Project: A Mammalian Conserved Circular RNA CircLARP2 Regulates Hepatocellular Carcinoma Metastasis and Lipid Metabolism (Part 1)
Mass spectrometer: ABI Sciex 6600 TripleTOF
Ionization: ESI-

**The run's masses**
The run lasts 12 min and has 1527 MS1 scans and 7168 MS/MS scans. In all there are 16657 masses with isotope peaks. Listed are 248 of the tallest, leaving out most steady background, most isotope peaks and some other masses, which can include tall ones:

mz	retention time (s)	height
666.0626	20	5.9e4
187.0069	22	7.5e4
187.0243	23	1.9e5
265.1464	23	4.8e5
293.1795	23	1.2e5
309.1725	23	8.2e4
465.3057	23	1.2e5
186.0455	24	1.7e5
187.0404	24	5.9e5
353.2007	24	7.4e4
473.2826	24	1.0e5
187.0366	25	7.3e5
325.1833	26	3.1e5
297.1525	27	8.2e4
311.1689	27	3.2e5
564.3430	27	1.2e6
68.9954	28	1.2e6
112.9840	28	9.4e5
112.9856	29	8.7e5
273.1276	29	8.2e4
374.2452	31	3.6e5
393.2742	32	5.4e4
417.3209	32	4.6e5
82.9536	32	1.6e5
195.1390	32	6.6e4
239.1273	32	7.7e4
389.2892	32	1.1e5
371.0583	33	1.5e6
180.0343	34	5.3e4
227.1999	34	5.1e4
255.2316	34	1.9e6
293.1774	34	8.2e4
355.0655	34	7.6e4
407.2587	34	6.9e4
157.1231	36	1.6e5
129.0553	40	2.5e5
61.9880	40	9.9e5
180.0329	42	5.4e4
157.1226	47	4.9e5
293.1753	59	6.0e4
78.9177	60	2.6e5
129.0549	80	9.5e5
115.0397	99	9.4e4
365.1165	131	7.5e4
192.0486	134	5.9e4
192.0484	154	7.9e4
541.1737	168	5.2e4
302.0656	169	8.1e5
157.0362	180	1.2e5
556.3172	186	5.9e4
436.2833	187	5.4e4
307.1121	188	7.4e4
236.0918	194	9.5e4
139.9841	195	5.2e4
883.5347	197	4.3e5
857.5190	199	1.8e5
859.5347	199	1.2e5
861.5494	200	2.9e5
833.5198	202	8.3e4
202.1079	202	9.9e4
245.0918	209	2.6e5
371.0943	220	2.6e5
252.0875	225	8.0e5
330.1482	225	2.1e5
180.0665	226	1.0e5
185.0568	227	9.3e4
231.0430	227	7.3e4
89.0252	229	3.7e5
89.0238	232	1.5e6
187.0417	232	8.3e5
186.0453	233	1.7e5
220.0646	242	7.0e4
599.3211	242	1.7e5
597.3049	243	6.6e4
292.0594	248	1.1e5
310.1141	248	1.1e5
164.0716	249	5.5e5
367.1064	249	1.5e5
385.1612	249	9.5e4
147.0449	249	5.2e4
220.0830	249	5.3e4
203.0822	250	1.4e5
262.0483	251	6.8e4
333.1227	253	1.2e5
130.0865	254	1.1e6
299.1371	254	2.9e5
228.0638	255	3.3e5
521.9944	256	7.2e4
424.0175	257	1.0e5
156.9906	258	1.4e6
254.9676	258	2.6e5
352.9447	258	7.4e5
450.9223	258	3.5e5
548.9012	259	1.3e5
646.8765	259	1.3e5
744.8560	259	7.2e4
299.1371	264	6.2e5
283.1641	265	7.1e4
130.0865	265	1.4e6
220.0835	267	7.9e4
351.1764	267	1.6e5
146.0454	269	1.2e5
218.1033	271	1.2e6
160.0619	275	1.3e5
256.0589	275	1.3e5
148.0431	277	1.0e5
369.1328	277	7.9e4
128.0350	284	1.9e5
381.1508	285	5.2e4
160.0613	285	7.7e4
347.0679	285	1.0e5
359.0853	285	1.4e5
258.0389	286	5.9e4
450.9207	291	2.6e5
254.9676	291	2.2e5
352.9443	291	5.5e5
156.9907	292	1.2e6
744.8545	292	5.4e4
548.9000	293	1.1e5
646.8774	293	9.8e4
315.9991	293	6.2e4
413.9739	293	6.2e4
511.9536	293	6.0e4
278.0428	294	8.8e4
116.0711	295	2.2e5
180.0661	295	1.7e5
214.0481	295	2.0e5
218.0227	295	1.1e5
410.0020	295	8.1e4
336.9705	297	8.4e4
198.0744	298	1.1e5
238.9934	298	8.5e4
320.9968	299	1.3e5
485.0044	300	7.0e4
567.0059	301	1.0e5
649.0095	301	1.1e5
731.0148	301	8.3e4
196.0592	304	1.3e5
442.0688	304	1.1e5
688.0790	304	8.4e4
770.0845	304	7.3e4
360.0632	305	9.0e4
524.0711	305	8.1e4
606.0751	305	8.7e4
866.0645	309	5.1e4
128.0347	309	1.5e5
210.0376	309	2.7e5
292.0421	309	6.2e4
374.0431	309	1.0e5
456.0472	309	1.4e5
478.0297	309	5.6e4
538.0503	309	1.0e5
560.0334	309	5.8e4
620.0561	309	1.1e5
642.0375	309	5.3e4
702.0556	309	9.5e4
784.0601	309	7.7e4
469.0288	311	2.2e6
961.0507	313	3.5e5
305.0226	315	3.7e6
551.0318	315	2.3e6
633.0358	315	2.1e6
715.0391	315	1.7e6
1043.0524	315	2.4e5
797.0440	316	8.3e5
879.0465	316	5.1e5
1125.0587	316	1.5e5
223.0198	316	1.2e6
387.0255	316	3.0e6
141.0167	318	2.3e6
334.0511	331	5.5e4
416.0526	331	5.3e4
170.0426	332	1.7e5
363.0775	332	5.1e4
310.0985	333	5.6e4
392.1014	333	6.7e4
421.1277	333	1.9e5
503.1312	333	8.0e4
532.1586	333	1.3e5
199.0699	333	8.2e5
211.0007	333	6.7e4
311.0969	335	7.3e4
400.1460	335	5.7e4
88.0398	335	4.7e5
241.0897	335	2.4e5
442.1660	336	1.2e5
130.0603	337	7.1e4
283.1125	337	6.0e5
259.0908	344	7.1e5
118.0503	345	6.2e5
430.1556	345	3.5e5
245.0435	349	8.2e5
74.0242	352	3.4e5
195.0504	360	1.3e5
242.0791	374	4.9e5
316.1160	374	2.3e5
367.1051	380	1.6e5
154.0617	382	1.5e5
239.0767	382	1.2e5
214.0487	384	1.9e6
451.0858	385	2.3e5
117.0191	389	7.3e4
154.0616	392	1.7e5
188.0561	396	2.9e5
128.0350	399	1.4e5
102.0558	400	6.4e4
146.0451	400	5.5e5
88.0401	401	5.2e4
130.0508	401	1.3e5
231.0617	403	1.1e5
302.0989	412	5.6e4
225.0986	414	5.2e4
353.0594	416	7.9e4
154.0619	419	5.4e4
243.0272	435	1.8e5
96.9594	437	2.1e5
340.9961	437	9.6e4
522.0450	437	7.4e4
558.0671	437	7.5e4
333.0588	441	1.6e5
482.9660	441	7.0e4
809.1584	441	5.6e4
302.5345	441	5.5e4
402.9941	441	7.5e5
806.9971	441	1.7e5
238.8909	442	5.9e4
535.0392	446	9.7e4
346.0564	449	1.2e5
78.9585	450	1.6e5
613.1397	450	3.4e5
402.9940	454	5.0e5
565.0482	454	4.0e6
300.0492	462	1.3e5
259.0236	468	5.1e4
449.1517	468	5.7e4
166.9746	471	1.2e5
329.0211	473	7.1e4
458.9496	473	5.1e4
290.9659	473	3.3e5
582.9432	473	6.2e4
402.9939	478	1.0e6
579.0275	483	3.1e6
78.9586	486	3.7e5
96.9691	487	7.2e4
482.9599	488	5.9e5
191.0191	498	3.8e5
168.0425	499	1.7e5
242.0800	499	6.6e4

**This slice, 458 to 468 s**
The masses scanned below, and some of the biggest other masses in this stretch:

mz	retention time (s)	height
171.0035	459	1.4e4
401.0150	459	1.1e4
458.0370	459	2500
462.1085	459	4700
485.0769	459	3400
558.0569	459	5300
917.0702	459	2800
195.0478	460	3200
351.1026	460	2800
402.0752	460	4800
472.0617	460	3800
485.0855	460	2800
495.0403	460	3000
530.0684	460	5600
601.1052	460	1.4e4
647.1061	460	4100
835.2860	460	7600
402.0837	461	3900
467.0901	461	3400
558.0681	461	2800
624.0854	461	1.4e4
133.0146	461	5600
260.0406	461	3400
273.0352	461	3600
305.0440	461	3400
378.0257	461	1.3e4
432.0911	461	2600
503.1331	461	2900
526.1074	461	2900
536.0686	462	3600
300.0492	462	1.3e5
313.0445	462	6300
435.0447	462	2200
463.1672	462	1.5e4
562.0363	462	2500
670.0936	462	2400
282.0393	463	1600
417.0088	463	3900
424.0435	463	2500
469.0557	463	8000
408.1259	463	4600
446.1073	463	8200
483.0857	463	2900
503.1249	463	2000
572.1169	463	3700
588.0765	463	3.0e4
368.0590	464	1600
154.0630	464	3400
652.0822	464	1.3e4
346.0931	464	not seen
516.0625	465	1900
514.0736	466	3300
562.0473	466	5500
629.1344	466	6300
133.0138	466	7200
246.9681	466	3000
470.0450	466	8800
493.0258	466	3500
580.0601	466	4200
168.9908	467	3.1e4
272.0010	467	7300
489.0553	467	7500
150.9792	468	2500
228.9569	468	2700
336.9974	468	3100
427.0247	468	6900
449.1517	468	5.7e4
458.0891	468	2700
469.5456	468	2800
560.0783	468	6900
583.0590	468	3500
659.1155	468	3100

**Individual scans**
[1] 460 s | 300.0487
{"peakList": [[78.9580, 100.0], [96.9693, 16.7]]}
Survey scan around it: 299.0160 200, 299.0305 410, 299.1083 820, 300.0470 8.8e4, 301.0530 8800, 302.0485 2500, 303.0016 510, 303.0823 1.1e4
Composition C8H15NO9P-; not identified further. (p = 1.00). Likely class: Organooxygen compounds. May be an in-source fragment.
Peak formulas, by exact mass: 78.9580: O3P-; 96.9693: H2O4P-

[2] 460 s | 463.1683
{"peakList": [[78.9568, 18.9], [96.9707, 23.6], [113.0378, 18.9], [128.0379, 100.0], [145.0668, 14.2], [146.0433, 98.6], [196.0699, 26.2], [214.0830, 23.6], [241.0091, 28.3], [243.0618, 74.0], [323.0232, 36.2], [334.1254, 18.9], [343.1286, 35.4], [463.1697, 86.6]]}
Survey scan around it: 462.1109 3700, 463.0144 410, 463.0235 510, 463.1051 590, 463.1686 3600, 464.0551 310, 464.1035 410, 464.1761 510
Composition C17H27N4O11-; not identified further. This scan alone may not settle the call. (p = 0.92).
Peak formulas, by exact mass: 145.0668: C10H9O-; 214.0830: C8H12N3O4-; 241.0091: C8H5N2O7-; 243.0618: C9H11N2O6-; 334.1254: C12H20N3O8- loss of C5H7NO3; 463.1697: C17H27N4O11- precursor

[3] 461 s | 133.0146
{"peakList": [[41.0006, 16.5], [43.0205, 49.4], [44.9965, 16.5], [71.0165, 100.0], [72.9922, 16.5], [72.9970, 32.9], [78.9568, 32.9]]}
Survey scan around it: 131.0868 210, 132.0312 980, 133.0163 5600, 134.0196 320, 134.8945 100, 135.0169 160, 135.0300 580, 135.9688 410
Composition C4H5O5-; not identified further. Some main peaks are unassigned, so the spectrum may be mixed.

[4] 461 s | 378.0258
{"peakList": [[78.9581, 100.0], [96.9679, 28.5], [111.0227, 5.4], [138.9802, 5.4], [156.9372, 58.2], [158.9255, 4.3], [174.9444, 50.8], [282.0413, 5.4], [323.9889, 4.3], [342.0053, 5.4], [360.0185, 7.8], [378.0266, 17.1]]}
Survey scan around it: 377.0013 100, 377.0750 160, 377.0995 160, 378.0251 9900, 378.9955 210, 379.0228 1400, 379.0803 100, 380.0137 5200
Reads as inorganic or metal-containing ion. (p = 0.80)

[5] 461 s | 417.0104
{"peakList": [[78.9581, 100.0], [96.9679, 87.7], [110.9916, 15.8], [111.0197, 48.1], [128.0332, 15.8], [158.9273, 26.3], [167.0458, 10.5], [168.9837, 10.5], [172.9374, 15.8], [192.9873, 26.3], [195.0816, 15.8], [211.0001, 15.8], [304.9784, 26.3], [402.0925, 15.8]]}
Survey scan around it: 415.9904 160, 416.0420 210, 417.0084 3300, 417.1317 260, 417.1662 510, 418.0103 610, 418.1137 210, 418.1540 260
Likely formula C10H16N2O12P2 ([M-H]-, ion C10H15N2O12P2-). (p = 0.95).
Peak formulas, by exact mass: 78.9581: O3P-; 111.0197: C4H3N2O2-; 167.0458: C7H7N2O3-
Structure candidates for C10H16N2O12P2 [M-H]-, most likely first: COP(=O)(O)OP(=O)(O)OCC1OC(n2ccc(=O)[nH]c2=O)C(O)C1O (28%); COP(=O)(O)OC1C(COP(=O)(O)O)OC(n2ccc(=O)[nH]c2=O)C1O (7%); Cc1cn(C2OC(COP(=O)(O)OP(=O)(O)O)C(O)C2O)c(=O)[nH]c1=O (5%); CC1(O)C(O)C(COP(=O)(O)OP(=O)(O)O)OC1n1ccc(=O)[nH]c1=O (5%); O=c1ccn(C2OC(COP(=O)(O)OP(=O)(O)O)C(CO)C2O)c(=O)[nH]1 (5%); not listed (50%)

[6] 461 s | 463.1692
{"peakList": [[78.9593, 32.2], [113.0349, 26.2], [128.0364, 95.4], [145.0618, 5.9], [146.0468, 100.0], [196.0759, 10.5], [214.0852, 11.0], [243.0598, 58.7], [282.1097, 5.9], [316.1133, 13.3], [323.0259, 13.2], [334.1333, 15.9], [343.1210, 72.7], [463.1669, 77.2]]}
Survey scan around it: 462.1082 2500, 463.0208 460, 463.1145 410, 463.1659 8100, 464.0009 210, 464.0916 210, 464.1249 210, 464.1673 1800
Likely formula C17H28N4O11 ([M-H]-, ion C17H27N4O11-). (p = 0.92).
Peak formulas, by exact mass: 113.0349: C4H5N2O2-; 128.0364: C5H6NO3-; 145.0618: C5H9N2O3-; 146.0468: C5H8NO4-; 196.0759: C13H10NO-; 282.1097: C12H16N3O5- loss of C5H11NO6; 316.1133: C12H18N3O7- loss of C5H9NO4; 463.1669: C17H27N4O11- precursor
Structure candidates for C17H28N4O11 [M-H]-, most likely first: CC(=O)NC1C(NC(=O)CC(N)C(=O)NC(CCC(=O)O)C(=O)O)OC(CO)C(O)C1O (in silico) (11%); not listed (89%)

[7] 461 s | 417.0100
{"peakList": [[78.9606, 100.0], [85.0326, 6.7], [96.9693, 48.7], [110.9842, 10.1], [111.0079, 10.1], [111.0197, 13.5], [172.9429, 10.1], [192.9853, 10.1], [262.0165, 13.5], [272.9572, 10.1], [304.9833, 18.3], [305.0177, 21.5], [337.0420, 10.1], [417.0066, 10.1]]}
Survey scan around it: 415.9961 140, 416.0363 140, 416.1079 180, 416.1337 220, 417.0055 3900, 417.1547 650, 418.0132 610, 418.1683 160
Likely formula C10H16N2O12P2 ([M-H]-, ion C10H15N2O12P2-). This scan alone may not settle the call. (p = 0.88).
Peak formulas, by exact mass: 96.9693: H2O4P-; 110.9842: CH4O4P-; 111.0079: C5H3O3-; 111.0197: C4H3N2O2-; 337.0420: C10H14N2O9P- loss of HPO3; 417.0066: C10H15N2O12P2- precursor
Structure candidates for C10H16N2O12P2 [M-H]-, most likely first: COP(=O)(O)OP(=O)(O)OCC1OC(n2ccc(=O)[nH]c2=O)C(O)C1O (23%); COP(=O)(O)OC1C(COP(=O)(O)O)OC(n2ccc(=O)[nH]c2=O)C1O (6%); Cc1cn(C2OC(COP(=O)(O)OP(=O)(O)O)C(O)C2O)c(=O)[nH]c1=O (4%); CC1(O)C(O)C(COP(=O)(O)OP(=O)(O)O)OC1n1ccc(=O)[nH]c1=O (4%); O=c1ccn(C2OC(COP(=O)(O)OP(=O)(O)O)C(CO)C2O)c(=O)[nH]1 (4%); not listed (59%)

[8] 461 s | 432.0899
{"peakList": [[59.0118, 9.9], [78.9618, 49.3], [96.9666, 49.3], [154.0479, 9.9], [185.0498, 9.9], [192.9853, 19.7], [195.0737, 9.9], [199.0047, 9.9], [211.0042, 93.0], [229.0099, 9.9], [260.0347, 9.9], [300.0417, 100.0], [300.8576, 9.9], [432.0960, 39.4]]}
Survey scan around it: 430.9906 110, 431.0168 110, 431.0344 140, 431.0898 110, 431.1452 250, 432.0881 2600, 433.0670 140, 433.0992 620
Likely formula C13H24NO13P ([M-H]-, ion C13H23NO13P-). (p = 0.92). Likely class: Organooxygen compounds.
Peak formulas, by exact mass: 229.0099: C5H10O8P-

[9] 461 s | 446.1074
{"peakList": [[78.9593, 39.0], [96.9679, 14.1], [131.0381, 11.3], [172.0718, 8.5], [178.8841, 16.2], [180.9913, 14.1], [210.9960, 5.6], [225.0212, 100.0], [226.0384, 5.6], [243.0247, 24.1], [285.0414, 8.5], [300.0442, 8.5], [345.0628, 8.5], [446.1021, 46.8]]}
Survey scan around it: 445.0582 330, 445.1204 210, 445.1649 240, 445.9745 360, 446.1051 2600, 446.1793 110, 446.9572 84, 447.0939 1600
Likely formula C14H26NO13P ([M-H]-, ion C14H25NO13P-). (p = 0.93). Likely class: Organooxygen compounds.
Peak formulas, by exact mass: 78.9593: O3P-; 180.9913: C4H6O6P-; 446.1021: C14H25NO13P- precursor

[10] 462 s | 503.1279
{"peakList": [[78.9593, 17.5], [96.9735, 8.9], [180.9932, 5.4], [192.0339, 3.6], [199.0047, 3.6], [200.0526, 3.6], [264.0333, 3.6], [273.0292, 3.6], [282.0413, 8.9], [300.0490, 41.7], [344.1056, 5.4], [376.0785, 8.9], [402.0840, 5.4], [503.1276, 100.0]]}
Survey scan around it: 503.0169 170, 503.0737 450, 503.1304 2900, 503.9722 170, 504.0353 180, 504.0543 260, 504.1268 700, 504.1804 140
Best ion formula, uncertain: C16H28N2O14P-. (p = 0.59).
Peak formulas, by exact mass: 78.9593: O3P-; 300.0490: C8H15NO9P-; 376.0785: C14H19NO9P-; 503.1276: C16H28N2O14P- precursor
Structure candidates for C16H29N2O14P [M-H]-, most likely first: alpha-ManpAc-(1-P-6)-ManpAc, CC(=O)NC1C(O)OC(COP(=O)(O)OC2OC(CO)C(O)C(O)C2NC(C)=O)C(O)C1O (20%); diacetylchitobiose-6'-phosphate, CC(=O)NC1C(O)OC(CO)C(OC2OC(COP(=O)(O)O)C(O)C(O)C2NC(C)=O)C1O (8%); CC(=O)NC1C(OP(=O)(O)OC2OC(CO)C(O)C(O)C2NC(C)=O)OC(CO)C(O)C1O (5%); CC(=O)NC1C(O)OC(COC2OC(CO)C(OP(=O)(O)O)C(O)C2NC(C)=O)C(O)C1O (5%); not listed (62%)

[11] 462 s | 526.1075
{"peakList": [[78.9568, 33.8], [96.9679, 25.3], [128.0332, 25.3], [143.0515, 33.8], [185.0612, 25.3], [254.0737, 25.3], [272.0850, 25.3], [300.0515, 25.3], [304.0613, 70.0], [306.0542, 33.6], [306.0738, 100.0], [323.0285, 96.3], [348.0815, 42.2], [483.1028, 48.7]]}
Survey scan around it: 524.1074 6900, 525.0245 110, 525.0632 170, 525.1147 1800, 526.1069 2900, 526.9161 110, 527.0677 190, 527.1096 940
Tentative formulas, best first: C31H19F3NO2S- 0.21. Precursor loses HNCO to 483.1028, C8H13NO5 to 323.0285.

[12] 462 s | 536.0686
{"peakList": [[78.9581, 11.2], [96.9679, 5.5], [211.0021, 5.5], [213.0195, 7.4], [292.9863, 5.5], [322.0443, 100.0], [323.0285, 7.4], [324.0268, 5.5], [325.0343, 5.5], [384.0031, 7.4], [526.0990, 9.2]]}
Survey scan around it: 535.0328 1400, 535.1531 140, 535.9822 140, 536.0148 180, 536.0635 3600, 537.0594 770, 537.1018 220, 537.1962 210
Likely formula C14H25N3O15P2 ([M-H]-, ion C14H24N3O15P2-). (p = 0.88). Likely class: Pyrimidine nucleotides. This scan alone may not settle the call.
Peak formulas, by exact mass: 78.9581: O3P-
Structure candidates for C14H25N3O15P2 [M-H]-, most likely first: Cytidine diphosphate ribitol, N=c1ccn(C2OC(COP(=O)(O)OP(=O)(O)OCC(O)C(O)C(O)CO)C(O)C2O)c(O)n1 (22%); not listed (78%)

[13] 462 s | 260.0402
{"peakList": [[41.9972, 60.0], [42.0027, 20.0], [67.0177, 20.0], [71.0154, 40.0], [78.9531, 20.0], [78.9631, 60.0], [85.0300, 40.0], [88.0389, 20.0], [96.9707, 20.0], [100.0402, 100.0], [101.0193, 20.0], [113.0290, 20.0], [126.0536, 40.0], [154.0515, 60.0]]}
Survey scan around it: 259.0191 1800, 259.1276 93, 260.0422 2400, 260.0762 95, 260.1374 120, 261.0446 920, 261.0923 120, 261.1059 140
Low-mass fragments fit 100.0402 C4H6NO2-, 88.0389 C3H6NO2-, 85.0300 C4H5O2-.

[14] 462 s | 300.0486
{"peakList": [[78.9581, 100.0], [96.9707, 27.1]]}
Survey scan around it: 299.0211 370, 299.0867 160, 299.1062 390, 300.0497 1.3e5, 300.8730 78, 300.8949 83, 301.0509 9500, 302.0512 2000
Composition C8H15NO9P-; not identified further. (p = 1.00). Likely class: Organooxygen compounds. May be an in-source fragment.
Peak formulas, by exact mass: 78.9581: O3P-; 96.9707: H2O4P-

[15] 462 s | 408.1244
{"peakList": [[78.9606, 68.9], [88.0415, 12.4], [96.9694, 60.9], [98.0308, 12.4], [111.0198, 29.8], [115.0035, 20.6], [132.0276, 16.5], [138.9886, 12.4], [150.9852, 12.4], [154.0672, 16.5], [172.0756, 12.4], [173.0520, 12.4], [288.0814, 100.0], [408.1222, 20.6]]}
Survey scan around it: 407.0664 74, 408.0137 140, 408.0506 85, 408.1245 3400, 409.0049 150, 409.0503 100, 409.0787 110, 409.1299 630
Low-mass fragments fit 115.0035 C4H3O4-, 88.0415 C3H6NO2-.

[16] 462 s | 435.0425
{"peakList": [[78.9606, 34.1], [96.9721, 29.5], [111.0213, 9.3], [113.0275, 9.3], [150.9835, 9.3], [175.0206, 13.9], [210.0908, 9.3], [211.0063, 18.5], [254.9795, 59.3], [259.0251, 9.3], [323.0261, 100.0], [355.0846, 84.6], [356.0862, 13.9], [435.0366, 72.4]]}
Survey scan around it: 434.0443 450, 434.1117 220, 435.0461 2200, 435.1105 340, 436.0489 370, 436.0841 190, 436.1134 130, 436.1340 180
Precursor loses SO3 to 355.0846, C6H12O6 to 254.9795.

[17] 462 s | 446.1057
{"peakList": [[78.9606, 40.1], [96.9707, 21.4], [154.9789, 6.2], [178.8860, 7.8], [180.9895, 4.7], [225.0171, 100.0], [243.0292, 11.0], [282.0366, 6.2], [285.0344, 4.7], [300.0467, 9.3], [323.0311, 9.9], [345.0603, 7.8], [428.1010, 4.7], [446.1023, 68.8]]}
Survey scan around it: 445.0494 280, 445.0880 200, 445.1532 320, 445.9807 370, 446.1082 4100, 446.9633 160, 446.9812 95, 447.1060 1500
Likely formula C14H26NO13P ([M-H]-, ion C14H25NO13P-). (p = 0.93). Likely class: Organooxygen compounds.
Peak formulas, by exact mass: 96.9707: H2O4P-; 180.9895: C4H6O6P-; 282.0366: C8H13NO8P- loss of C6H12O5; 300.0467: C8H15NO9P- loss of C6H10O4; 345.0603: C10H18O11P- loss of C4H7NO2; 446.1023: C14H25NO13P- precursor

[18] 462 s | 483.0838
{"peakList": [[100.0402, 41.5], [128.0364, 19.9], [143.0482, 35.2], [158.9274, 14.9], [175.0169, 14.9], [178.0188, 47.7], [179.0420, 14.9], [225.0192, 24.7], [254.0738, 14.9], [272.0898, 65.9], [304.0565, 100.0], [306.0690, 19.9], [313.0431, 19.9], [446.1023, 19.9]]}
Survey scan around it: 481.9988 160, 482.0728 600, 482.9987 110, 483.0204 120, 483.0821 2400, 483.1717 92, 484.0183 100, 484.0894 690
Tentative formulas, best first: C18H19N4O10S- 0.31. Low-mass fragments fit 100.0402 C4H6NO2-.

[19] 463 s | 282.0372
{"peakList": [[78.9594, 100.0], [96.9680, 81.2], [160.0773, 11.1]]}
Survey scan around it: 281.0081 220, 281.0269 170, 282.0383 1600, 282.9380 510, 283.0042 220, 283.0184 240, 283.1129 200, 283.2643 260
Best ion formula, uncertain: C8H13NO8P-. This ion alone may not settle the call. (p = 0.76).
Peak formulas, by exact mass: 78.9594: O3P-

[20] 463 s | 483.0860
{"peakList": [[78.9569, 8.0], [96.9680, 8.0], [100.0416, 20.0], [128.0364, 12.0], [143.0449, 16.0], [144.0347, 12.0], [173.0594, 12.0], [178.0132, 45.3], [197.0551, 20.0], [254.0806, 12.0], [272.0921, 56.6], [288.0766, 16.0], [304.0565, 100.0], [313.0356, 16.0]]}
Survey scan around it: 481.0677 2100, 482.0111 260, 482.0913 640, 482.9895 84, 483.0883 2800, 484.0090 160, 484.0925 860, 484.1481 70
Best ion formula, uncertain: C21H17Cl2N8O2-. (p = 0.58).
Peak formulas, by exact mass: 100.0416: C4H6NO2-
Structure candidates for C21H18Cl2N8O2 [M-H]-, most likely first: Nc1noc2c(N3CC4CCC3C4NC(=O)c3ccc(-n4cncn4)cc3Cl)ncc(Cl)c12 (15%); Nc1noc2c(N3CC4CCC3C4NC(=O)c3ccc(-n4cnnc4)cc3Cl)ncc(Cl)c12 (3%); not listed (82%)

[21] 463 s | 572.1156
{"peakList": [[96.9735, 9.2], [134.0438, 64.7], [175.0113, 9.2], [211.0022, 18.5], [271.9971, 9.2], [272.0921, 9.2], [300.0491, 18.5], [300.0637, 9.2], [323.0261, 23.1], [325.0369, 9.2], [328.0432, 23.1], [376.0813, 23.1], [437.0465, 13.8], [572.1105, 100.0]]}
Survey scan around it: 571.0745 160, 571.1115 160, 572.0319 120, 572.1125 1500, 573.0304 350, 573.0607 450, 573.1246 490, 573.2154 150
Best ion formula, uncertain: C19H23N7O12P-. (p = 0.64)

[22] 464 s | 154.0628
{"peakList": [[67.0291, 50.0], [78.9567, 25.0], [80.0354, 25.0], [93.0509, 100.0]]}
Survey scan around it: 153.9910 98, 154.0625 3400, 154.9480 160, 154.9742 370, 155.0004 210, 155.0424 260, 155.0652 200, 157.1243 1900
Composition C6H8N3O2-; not identified further. Some main peaks are unassigned, so the spectrum may be mixed.

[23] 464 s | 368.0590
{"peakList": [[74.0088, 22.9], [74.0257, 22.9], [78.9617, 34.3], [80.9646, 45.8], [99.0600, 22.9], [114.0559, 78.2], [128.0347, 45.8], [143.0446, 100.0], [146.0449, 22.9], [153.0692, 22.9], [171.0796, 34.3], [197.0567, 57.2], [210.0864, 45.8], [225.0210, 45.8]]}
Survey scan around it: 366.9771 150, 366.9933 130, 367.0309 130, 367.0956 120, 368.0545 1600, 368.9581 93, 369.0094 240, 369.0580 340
Low-mass fragments fit 143.0446 C5H7N2O3-, 114.0559 C5H8NO2-, 74.0257 C2H4NO2-.

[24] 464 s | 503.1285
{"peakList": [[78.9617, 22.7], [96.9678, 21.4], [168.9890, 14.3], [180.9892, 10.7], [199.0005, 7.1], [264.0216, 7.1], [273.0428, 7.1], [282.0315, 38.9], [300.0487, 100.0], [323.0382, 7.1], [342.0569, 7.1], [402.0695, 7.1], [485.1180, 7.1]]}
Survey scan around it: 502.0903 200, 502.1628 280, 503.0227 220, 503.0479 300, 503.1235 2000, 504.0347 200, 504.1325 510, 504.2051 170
Likely formula C16H29N2O14P ([M-H]-, ion C16H28N2O14P-). (p = 0.93). Likely class: Organooxygen compounds.
Peak formulas, by exact mass: 273.0428: C13H10N2O3P-; 300.0487: C8H15NO9P-; 485.1180: C16H26N2O13P- loss of H2O
Structure candidates for C16H29N2O14P [M-H]-, most likely first: diacetylchitobiose-6'-phosphate, CC(=O)NC1C(O)OC(CO)C(OC2OC(COP(=O)(O)O)C(O)C(O)C2NC(C)=O)C1O (8%); alpha-ManpAc-(1-P-6)-ManpAc, CC(=O)NC1C(O)OC(COP(=O)(O)OC2OC(CO)C(O)C(O)C2NC(C)=O)C(O)C1O (5%); not listed (87%)

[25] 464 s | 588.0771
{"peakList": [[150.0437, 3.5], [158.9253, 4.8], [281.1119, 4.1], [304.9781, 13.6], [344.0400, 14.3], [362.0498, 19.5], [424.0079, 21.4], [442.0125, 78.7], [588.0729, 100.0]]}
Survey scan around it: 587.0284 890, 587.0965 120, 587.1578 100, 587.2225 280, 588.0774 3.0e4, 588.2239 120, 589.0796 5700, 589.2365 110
Composition C16H24N5O15P2-; not identified further.

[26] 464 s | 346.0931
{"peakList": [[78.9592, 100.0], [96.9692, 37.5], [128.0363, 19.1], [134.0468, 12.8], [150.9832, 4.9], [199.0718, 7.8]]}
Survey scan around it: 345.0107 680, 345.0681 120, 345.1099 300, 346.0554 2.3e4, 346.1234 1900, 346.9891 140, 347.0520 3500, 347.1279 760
Not annotated.

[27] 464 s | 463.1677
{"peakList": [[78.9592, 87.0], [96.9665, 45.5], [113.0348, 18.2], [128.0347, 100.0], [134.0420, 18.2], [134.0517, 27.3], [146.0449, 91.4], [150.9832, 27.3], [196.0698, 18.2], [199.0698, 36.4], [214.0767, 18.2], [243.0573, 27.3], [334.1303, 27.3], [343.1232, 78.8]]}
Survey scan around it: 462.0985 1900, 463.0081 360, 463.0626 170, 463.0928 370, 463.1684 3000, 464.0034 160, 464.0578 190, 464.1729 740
Low-mass fragments fit 113.0348 C4H5N2O2-.

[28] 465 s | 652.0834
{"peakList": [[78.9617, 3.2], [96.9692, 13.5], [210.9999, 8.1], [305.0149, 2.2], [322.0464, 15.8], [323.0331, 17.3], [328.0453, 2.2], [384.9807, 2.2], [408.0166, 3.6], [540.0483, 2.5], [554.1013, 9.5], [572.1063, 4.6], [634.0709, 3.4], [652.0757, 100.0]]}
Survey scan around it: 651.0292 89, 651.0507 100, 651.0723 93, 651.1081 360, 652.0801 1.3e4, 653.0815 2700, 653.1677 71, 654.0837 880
Best ion formula, uncertain: C19H24N7O15P2-. (p = 0.83).
Peak formulas, by exact mass: 96.9692: H2O4P-; 554.1013: C19H21N7O11P- loss of H3PO4; 634.0709: C19H22N7O14P2- loss of H2O; 652.0757: C19H24N7O15P2- precursor

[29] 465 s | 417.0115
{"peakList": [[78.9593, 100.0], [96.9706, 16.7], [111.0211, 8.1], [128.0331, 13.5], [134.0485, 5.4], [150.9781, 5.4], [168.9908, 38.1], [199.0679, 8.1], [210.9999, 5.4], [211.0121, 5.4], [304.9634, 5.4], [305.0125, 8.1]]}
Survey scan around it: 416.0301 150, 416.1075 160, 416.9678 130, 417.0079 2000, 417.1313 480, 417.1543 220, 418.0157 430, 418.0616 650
Likely formula C10H16N2O12P2 ([M-H]-, ion C10H15N2O12P2-). This scan alone may not settle the call. (p = 0.88).
Peak formulas, by exact mass: 78.9593: O3P-; 96.9706: H2O4P-; 168.9908: C3H6O6P-
Structure candidates for C10H16N2O12P2 [M-H]-, most likely first: COP(=O)(O)OP(=O)(O)OCC1OC(n2ccc(=O)[nH]c2=O)C(O)C1O (23%); COP(=O)(O)OC1C(COP(=O)(O)O)OC(n2ccc(=O)[nH]c2=O)C1O (6%); Cc1cn(C2OC(COP(=O)(O)OP(=O)(O)O)C(O)C2O)c(=O)[nH]c1=O (4%); CC1(O)C(O)C(COP(=O)(O)OP(=O)(O)O)OC1n1ccc(=O)[nH]c1=O (4%); O=c1ccn(C2OC(COP(=O)(O)OP(=O)(O)O)C(CO)C2O)c(=O)[nH]1 (4%); not listed (59%)

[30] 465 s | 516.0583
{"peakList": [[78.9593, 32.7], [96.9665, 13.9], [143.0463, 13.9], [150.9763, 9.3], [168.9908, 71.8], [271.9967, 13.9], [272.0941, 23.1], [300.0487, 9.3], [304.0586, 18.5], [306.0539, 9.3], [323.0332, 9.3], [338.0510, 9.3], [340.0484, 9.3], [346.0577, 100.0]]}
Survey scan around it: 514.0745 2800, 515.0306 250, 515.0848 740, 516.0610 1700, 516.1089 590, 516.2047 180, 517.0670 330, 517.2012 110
Best ion formula, uncertain: C13H20N5O13P2-. This scan alone may not settle the call. (p = 0.77).
Peak formulas, by exact mass: 78.9593: O3P-

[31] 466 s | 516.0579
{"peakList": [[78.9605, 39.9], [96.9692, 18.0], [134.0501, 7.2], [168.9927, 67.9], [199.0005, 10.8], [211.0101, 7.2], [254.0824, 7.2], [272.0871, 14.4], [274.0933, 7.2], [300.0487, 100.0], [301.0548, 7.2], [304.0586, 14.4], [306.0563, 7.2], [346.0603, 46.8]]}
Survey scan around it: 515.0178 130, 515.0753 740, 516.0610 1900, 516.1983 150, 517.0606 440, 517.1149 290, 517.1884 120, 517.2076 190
Best ion formula, uncertain: C13H20N5O13P2-. This scan alone may not settle the call. (p = 0.77).
Peak formulas, by exact mass: 96.9692: H2O4P-; 272.0871: C10H14N3O6-; 306.0563: C9H12N3O9-

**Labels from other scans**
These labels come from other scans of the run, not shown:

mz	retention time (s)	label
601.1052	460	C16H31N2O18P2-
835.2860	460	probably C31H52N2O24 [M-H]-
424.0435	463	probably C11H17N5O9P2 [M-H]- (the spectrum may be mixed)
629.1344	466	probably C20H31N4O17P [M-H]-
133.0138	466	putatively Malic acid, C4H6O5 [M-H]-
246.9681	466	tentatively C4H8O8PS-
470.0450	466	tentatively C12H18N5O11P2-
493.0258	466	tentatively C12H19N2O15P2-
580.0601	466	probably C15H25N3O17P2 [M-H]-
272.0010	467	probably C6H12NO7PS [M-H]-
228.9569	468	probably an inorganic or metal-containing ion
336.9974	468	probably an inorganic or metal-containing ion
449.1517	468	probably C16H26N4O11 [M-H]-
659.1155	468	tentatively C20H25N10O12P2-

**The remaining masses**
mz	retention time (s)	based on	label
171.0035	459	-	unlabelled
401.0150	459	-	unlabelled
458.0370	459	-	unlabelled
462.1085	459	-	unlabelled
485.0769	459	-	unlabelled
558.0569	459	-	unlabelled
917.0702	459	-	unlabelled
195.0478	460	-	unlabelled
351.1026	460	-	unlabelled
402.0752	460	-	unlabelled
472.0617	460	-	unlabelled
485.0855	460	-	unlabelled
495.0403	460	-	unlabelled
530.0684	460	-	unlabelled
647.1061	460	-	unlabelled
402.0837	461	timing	probably an in-source fragment of the molecule that gives 503.1331 (tentatively C16H28N2O14P-)
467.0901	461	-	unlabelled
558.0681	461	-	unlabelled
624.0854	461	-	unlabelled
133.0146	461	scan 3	probably C4H5O5- (the spectrum may be mixed)
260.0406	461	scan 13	unlabelled
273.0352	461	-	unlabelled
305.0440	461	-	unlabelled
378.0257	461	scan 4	probably an inorganic or metal-containing ion
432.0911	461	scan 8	probably C13H24NO13P [M-H]-
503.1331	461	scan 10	tentatively C16H28N2O14P-
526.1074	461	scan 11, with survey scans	probably an isotope peak of 524.1087
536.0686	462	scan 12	probably C14H25N3O15P2 [M-H]-
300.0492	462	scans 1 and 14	C8H15NO9P-
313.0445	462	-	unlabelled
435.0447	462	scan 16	unlabelled
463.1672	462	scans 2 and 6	probably C17H28N4O11 [M-H]-
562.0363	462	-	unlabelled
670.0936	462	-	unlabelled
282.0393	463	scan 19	tentatively C8H13NO8P-
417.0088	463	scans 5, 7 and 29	probably C10H16N2O12P2 [M-H]-
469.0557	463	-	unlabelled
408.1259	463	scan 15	unlabelled
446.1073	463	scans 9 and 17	probably C14H26NO13P [M-H]-
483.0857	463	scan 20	tentatively C21H17Cl2N8O2-
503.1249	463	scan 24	probably C16H29N2O14P [M-H]-
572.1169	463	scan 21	tentatively C19H23N7O12P-
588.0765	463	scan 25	probably C16H24N5O15P2-
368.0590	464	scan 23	unlabelled
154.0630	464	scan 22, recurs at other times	probably C6H8N3O2- (the spectrum may be mixed) (perhaps background, or a peak's tail)
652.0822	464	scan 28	tentatively C19H24N7O15P2-
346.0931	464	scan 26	unlabelled
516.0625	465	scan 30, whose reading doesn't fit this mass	unlabelled
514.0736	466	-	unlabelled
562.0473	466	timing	probably [M-H-H2O]- of the molecule that gives 580.0601 (C15H25N3O17P2)
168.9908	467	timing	probably [M+Cl]- of the molecule that gives 133.0138 (putatively Malic acid)
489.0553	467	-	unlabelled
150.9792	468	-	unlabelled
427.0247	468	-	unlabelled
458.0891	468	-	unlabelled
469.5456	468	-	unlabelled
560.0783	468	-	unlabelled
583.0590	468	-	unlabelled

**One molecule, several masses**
- At 466 s, 2 masses probably come from one molecule, putatively Malic acid (C4H6O5): 133.0138 [M-H]- and 168.9908 [M+Cl]-.
- At 466 s, 2 masses probably come from one molecule, C15H25N3O17P2: 580.0601 [M-H]- and 562.0473 [M-H-H2O]-.